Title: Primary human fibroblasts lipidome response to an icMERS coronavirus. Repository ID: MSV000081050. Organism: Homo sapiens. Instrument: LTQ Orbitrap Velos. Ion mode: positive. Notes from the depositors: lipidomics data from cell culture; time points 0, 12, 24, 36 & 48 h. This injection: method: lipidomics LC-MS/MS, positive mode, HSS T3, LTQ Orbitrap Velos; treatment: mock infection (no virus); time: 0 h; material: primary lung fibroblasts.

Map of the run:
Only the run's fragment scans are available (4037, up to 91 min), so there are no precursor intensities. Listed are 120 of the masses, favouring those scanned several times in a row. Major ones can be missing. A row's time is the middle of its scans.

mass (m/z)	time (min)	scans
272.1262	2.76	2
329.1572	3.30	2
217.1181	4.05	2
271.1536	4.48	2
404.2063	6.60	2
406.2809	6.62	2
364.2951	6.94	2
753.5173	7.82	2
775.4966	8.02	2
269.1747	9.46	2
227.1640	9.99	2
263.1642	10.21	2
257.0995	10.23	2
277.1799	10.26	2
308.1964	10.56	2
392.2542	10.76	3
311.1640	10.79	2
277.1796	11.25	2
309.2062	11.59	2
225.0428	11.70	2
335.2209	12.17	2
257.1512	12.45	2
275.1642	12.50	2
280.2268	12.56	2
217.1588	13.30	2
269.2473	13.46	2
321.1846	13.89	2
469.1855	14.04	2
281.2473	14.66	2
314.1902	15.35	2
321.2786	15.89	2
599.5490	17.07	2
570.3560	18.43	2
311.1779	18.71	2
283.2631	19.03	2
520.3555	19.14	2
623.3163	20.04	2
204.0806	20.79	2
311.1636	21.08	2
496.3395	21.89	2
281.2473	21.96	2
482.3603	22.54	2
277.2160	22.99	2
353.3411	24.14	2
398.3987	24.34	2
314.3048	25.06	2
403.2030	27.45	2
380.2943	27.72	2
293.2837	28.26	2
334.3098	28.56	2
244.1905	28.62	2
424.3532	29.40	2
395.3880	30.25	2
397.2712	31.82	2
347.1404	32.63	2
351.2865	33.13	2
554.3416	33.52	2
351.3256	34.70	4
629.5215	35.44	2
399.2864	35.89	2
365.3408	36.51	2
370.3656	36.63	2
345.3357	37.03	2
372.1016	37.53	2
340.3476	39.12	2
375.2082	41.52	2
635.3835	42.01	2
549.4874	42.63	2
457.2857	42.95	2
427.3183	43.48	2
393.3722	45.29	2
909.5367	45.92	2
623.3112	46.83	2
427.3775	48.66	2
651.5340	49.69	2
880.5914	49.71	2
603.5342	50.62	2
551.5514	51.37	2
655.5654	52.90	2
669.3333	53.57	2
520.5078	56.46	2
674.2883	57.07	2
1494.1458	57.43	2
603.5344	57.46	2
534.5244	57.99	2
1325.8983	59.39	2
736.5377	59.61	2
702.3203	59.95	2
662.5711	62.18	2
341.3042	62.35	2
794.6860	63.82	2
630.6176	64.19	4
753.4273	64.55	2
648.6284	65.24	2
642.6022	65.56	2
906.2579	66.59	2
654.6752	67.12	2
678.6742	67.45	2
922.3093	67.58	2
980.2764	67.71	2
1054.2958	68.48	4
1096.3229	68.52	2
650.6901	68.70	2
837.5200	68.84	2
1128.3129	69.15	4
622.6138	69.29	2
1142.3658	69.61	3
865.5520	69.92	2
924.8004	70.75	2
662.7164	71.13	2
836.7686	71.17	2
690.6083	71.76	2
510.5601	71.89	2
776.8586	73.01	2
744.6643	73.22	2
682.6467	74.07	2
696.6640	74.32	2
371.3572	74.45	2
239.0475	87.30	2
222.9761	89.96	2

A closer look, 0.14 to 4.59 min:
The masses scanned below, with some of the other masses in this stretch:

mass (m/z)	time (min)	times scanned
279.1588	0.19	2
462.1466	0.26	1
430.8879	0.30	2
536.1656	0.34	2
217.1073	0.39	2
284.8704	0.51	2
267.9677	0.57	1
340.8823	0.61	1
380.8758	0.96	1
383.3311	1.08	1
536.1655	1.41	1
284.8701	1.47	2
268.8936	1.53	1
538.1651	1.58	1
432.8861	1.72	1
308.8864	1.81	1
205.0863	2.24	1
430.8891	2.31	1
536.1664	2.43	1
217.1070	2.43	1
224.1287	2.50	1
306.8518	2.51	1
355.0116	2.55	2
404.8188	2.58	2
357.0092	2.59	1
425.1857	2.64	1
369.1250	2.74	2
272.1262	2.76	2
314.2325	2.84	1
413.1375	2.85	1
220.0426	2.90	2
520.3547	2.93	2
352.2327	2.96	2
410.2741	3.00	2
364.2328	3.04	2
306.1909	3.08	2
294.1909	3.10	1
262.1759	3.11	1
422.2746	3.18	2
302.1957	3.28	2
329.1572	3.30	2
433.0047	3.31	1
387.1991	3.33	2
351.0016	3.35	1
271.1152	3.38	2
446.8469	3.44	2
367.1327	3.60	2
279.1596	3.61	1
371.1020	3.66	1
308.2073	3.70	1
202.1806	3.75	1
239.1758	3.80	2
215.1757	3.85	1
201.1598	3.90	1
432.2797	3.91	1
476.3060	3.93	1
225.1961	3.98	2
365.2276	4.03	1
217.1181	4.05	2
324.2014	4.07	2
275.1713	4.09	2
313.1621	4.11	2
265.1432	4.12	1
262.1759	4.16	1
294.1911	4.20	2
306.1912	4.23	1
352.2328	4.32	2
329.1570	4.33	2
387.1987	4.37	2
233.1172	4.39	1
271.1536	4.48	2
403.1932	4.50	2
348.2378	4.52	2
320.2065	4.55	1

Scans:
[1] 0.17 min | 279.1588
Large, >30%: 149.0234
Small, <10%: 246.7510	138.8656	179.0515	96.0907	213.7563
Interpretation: Likely formula C16H22O4 ([M+H]+, ion C16H23O4+). (p = 0.95). Class: Benzene and substituted derivatives.
Assigned peaks:
- 149.0234 C8H5O3+ (C8H18O lost)

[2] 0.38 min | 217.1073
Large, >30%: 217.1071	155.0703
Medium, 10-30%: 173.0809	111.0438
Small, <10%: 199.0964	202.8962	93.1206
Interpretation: Formula C10H16O5 ([M+H]+), rings plus double bonds: 3. No structure assigned.
Assigned peaks:
- 217.1071 C10H17O5+ (precursor)
- 199.0964 C10H15O4+ (H2O lost)
- 173.0809 C8H13O4+ (C2H4O lost)
- 155.0703 C8H11O3+ (C2H6O2 lost)
- 111.0438 C6H7O2+ (C4H10O3 lost)

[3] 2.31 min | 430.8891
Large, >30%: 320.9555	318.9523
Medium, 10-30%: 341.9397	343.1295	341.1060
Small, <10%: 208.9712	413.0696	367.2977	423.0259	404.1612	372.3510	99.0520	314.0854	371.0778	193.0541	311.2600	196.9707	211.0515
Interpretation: Reads as inorganic or metal-containing ion. This scan alone may not settle the call. (p = 0.69)

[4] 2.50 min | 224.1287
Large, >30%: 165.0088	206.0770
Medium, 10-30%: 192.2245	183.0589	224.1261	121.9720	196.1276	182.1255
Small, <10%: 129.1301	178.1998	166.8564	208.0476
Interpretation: Ion formula probably C12H18NO3+. This scan alone may not settle the call. Some main peaks are unassigned, so the spectrum may be mixed.

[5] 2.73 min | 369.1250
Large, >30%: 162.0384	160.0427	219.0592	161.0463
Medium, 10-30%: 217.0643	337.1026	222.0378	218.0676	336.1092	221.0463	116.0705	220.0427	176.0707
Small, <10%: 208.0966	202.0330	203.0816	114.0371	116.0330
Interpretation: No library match. No formula scored well. Fragments with one fitting formula: 116.0705 C5H10NO2+.

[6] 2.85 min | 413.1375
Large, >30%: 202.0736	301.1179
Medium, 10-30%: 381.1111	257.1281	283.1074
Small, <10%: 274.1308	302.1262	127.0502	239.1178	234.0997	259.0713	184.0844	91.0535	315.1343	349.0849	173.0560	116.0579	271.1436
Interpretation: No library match. Candidate ion formulas, none certain: C18H25N2O7S+ 0.60. The first would be C18H24N2O7S as [M+H]+. If C18H25N2O7S+: assigned ions: 381.1111 C17H21N2O6S+, 315.1343 C17H19N2O4+, 301.1179 C16H17N2O4+, 283.1074 C16H15N2O3+, 259.0713 C13H11N2O4+, 257.1281 C15H17N2O2+, 239.1178 C15H15N2O+, 127.0502 C5H7N2O2+, 91.0535 C7H7+. Mass differences fit CH4O to 381.1111.

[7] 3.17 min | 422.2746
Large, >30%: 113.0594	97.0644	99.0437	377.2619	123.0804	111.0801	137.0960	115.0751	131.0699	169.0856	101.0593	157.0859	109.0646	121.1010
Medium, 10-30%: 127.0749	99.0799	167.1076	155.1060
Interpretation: Likely formula C20H36O8 ([M+NH4]+, ion C20H40NO8+). (p = 0.95).
Assigned peaks:
- 169.0856 C9H13O3+
- 157.0859 C8H13O3+
- 155.1060 C9H15O2+
- 137.0960 C9H13O+
- 131.0699 C6H11O3+
- 127.0749 C7H11O2+
- 123.0804 C8H11O+
- 121.1010 C9H13+
- 115.0751 C6H11O2+
- 113.0594 C6H9O2+
- 111.0801 C7H11O+
- 109.0646 C7H9O+
- 101.0593 C5H9O2+
- 99.0799 C6H11O+
- 99.0437 C5H7O2+
- 97.0644 C6H9O+

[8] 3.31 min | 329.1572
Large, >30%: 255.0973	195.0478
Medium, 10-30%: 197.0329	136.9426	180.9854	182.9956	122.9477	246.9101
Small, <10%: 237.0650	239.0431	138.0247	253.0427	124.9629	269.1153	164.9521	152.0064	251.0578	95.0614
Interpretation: Ion formula probably C14H26NaO7+. This scan alone may not settle the call.

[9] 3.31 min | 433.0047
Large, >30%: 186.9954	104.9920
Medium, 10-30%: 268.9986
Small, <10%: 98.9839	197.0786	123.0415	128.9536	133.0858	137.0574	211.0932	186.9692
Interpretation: Reads as salt cluster ion (C10H15O10Na6+). (p = 0.87)

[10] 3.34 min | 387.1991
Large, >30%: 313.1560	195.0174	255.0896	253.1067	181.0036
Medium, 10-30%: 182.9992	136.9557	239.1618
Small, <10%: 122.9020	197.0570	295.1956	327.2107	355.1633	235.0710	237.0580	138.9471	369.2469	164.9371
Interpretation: Ion formula probably C17H32NaO8+. This scan alone may not settle the call. Some main peaks are unassigned, so the spectrum may be mixed.

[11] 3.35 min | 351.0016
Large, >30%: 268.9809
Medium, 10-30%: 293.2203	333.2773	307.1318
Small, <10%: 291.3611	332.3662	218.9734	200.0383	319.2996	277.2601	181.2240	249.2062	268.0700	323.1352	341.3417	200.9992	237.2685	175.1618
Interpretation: Reads as salt cluster ion (C8H12O8Na5+). This scan alone may not settle the call. (p = 0.95)

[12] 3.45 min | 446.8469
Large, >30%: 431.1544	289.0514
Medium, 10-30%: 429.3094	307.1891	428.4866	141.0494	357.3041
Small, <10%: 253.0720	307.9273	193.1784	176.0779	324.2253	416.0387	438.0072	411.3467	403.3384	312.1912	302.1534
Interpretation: Reads as inorganic or metal-containing ion. This scan alone may not settle the call. (p = 0.78)

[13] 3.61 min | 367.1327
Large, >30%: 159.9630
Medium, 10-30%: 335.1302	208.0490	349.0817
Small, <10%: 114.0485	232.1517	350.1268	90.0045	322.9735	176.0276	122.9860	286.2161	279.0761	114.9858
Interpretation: Ion formula C17H23N2O5S+; adduct and structure open. This scan alone may not settle the call. Some main peaks are unassigned, so the spectrum may be mixed.

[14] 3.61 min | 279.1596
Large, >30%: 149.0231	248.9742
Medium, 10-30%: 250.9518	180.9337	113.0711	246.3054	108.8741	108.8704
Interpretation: Ion formula probably C16H23O4+.

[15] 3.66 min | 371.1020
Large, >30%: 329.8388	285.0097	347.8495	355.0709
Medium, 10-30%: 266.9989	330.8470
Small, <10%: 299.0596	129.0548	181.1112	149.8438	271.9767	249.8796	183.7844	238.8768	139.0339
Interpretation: Reads as siloxane background ion. (p = 0.95)

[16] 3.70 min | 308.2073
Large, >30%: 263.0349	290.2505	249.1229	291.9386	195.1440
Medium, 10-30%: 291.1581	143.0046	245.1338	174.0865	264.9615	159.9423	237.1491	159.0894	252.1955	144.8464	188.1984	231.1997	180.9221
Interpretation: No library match. No formula scored well.

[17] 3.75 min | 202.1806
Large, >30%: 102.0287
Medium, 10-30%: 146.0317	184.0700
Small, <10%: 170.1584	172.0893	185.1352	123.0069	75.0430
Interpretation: Ion formula probably C11H24NO2+. This scan alone may not settle the call. Some main peaks are unassigned, so the spectrum may be mixed.

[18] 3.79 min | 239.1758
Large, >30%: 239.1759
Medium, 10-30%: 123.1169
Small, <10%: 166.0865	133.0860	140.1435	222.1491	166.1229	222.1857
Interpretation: Ion formula probably C13H23N2O2+. (p = 0.51).
Assigned peaks:
- 239.1759 C13H23N2O2+ (precursor)
- 222.1491 C13H20NO2+ (NH3 lost)
- 166.1229 C10H16NO+ (C3H7NO lost)
- 166.0865 C9H12NO2+ (C4H11N lost)
- 140.1435 C9H18N+ (C4H5NO2 lost)
- 123.1169 C9H15+ (C4H8N2O2 lost)
Ranked candidates for C13H22N2O2 [M+H]+:
- 1-(2,2,6,6-tetramethylpiperidin-4-yl)pyrrolidine-2,5-dione, CC1(C)CC(N2C(=O)CCC2=O)CC(C)(C)N1, p=18%
- 1-(2,2,6,6-tetramethylpiperidin-4-yl)pyrrolidine-2,4-dione, CC1(C)CC(N2CC(=O)CC2=O)CC(C)(C)N1, p=4%
- not listed, p=78%

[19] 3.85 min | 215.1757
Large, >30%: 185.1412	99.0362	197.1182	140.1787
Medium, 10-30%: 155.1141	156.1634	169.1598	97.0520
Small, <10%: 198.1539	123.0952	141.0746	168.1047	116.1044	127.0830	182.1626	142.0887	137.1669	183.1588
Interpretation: Ion formula probably C11H23N2O2+. This scan alone may not settle the call. Some main peaks are unassigned, so the spectrum may be mixed.

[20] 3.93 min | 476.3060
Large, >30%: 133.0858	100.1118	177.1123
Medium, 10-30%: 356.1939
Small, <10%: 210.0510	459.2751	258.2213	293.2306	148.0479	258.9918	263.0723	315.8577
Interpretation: Ion formula probably C20H46NO11+. (p = 0.77).
Assigned peaks:
- 258.2213 C18H28N+
- 177.1123 C8H17O4+
- 133.0858 C6H13O3+

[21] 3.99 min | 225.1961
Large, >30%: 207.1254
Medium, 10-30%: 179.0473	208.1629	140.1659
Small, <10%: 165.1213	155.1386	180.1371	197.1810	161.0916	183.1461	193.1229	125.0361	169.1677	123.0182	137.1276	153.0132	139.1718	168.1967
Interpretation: Ion formula probably C13H25N2O+. This scan alone may not settle the call. Some main peaks are unassigned, so the spectrum may be mixed.

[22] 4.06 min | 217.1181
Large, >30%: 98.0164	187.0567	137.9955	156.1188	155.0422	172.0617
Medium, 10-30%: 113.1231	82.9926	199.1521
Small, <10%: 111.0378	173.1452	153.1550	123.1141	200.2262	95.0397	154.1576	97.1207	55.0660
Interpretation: Ion formula probably C9H17N2O4+. Some main peaks are unassigned, so the spectrum may be mixed.

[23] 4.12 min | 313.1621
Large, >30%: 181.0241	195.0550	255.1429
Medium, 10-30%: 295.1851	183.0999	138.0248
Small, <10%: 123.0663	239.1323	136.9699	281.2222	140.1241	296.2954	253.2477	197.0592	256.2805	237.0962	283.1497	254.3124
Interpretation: Ion formula probably C14H26NaO6+. This scan alone may not settle the call. Some main peaks are unassigned, so the spectrum may be mixed.

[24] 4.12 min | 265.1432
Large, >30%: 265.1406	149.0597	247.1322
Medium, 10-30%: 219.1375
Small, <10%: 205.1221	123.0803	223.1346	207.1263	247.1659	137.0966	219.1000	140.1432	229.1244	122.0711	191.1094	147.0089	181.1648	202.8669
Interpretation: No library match. Candidate ion formulas, none certain: C15H21O4+ 0.95. The first would be C15H20O4 as [M+H]+. If C15H21O4+: peaks explained: 247.1322 C15H19O3+, 219.1375 C14H19O2+, 205.1221 C13H17O2+, 149.0597 C9H9O2+, 137.0966 C9H13O+, 123.0803 C8H11O+. Mass differences fit H2O to 247.1322, CH2O2 to 219.1375, C2H4O2 to 205.1221.

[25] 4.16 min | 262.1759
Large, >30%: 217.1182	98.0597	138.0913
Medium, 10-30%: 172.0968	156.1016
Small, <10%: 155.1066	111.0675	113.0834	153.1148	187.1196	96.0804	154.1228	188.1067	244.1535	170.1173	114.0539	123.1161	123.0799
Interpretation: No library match. Candidate ion formulas, none certain: C11H24N3O4+ 0.70. If C11H24N3O4+: assigned ions: 217.1182 C9H17N2O4+, 172.0968 C8H14NO3+, 156.1016 C8H14NO2+, 155.1066 C9H15O2+, 138.0913 C8H12NO+, 98.0597 C5H8NO+. Mass differences fit C2H7N to 217.1182.

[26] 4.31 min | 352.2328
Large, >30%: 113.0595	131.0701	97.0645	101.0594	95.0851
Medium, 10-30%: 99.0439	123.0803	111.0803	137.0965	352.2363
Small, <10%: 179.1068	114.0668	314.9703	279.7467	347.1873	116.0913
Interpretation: Likely formula C16H30O7 ([M+NH4]+, ion C16H34NO7+). (p = 0.87).
Assigned peaks:
- 352.2363 C16H34NO7+ (precursor)
- 179.1068 C11H15O2+
- 137.0965 C9H13O+
- 131.0701 C6H11O3+
- 123.0803 C8H11O+
- 113.0595 C6H9O2+
- 111.0803 C7H11O+
- 101.0594 C5H9O2+
- 99.0439 C5H7O2+
- 97.0645 C6H9O+
- 95.0851 C7H11+

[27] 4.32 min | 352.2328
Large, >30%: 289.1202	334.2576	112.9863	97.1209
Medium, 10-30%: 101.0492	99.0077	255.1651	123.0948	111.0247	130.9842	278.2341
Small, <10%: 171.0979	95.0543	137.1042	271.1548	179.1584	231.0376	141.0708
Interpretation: Ion formula C16H34NO7+; adduct and structure open. This scan alone may not settle the call. Some main peaks are unassigned, so the spectrum may be mixed.

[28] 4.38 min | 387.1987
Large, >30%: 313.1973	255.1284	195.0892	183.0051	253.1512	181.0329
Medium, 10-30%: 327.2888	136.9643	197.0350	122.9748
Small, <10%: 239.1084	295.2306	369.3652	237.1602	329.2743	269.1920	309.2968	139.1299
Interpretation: Ion formula probably C17H32NaO8+. This scan alone may not settle the call. Some main peaks are unassigned, so the spectrum may be mixed.

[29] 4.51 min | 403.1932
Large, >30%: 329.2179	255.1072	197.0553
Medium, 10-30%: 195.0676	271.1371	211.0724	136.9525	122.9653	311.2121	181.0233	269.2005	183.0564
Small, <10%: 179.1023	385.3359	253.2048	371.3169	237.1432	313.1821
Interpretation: Ion formula probably C17H32NaO9+. This scan alone may not settle the call. Some main peaks are unassigned, so the spectrum may be mixed.

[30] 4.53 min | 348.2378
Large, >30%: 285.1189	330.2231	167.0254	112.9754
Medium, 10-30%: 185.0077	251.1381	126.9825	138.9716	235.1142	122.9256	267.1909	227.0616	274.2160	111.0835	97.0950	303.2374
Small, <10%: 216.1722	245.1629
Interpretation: Ion formula probably C17H34NO6+. This scan alone may not settle the call. Some main peaks are unassigned, so the spectrum may be mixed.

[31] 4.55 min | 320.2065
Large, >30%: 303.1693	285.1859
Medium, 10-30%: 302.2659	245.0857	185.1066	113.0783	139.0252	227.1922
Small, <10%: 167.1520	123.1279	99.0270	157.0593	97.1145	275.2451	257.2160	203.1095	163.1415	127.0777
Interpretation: Ion formula probably C15H30NO6+. This scan alone may not settle the call. Some main peaks are unassigned, so the spectrum may be mixed.

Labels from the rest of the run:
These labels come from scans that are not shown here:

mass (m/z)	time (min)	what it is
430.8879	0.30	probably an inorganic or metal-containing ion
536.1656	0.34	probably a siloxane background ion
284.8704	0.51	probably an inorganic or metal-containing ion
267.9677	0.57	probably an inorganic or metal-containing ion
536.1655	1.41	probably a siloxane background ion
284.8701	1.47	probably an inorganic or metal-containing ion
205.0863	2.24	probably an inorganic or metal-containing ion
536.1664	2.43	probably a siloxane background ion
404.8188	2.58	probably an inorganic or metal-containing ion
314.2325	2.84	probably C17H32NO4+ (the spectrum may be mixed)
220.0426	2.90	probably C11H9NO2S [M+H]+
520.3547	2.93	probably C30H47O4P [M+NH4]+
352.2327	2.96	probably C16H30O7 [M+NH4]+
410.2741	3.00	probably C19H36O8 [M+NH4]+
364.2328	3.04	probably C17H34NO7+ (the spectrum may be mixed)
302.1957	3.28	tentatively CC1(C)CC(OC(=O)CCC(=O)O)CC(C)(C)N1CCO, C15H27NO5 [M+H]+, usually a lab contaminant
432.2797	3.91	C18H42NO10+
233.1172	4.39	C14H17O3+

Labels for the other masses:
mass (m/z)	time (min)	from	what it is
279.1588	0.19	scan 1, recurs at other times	probably C16H22O4 [M+H]+ (perhaps background, or a peak's tail)
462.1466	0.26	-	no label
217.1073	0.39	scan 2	probably C10H16O5 [M+H]+
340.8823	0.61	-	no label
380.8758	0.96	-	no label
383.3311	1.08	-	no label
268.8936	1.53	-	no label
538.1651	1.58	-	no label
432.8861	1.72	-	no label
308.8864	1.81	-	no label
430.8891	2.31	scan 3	probably an inorganic or metal-containing ion
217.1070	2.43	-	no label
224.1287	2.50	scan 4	tentatively C12H18NO3+ (the spectrum may be mixed)
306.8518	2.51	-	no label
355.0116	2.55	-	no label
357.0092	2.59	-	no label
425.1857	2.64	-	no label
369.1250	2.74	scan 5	no label
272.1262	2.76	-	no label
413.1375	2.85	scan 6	no label
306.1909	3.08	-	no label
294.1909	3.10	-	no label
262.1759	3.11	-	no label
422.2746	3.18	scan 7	probably C20H36O8 [M+NH4]+
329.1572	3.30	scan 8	tentatively C14H26NaO7+
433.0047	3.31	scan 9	probably a salt cluster ion
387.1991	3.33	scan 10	tentatively C17H32NaO8+ (the spectrum may be mixed)
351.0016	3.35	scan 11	probably a salt cluster ion
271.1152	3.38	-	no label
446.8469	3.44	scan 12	probably an inorganic or metal-containing ion
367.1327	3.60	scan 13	probably C17H23N2O5S+ (the spectrum may be mixed)
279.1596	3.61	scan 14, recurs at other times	tentatively C16H23O4+ (perhaps background, or a peak's tail)
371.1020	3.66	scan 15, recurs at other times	probably a siloxane background ion (perhaps background, or a peak's tail)
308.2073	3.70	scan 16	no label
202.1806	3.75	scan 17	tentatively C11H24NO2+ (the spectrum may be mixed)
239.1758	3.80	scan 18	tentatively C13H23N2O2+
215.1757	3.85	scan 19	tentatively C11H23N2O2+ (the spectrum may be mixed)
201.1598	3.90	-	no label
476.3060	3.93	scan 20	tentatively C20H46NO11+
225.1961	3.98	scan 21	tentatively C13H25N2O+ (the spectrum may be mixed)
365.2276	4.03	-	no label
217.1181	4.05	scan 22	tentatively C9H17N2O4+ (the spectrum may be mixed)
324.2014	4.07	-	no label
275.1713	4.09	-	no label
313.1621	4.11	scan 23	tentatively C14H26NaO6+ (the spectrum may be mixed)
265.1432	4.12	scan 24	no label
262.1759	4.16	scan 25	no label
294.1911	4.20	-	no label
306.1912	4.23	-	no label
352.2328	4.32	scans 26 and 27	probably C16H30O7 [M+NH4]+
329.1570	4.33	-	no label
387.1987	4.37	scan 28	tentatively C17H32NaO8+ (the spectrum may be mixed)
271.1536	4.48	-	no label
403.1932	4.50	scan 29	tentatively C17H32NaO9+ (the spectrum may be mixed)
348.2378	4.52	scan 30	tentatively C17H34NO6+ (the spectrum may be mixed)
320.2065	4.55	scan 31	tentatively C15H30NO6+ (the spectrum may be mixed)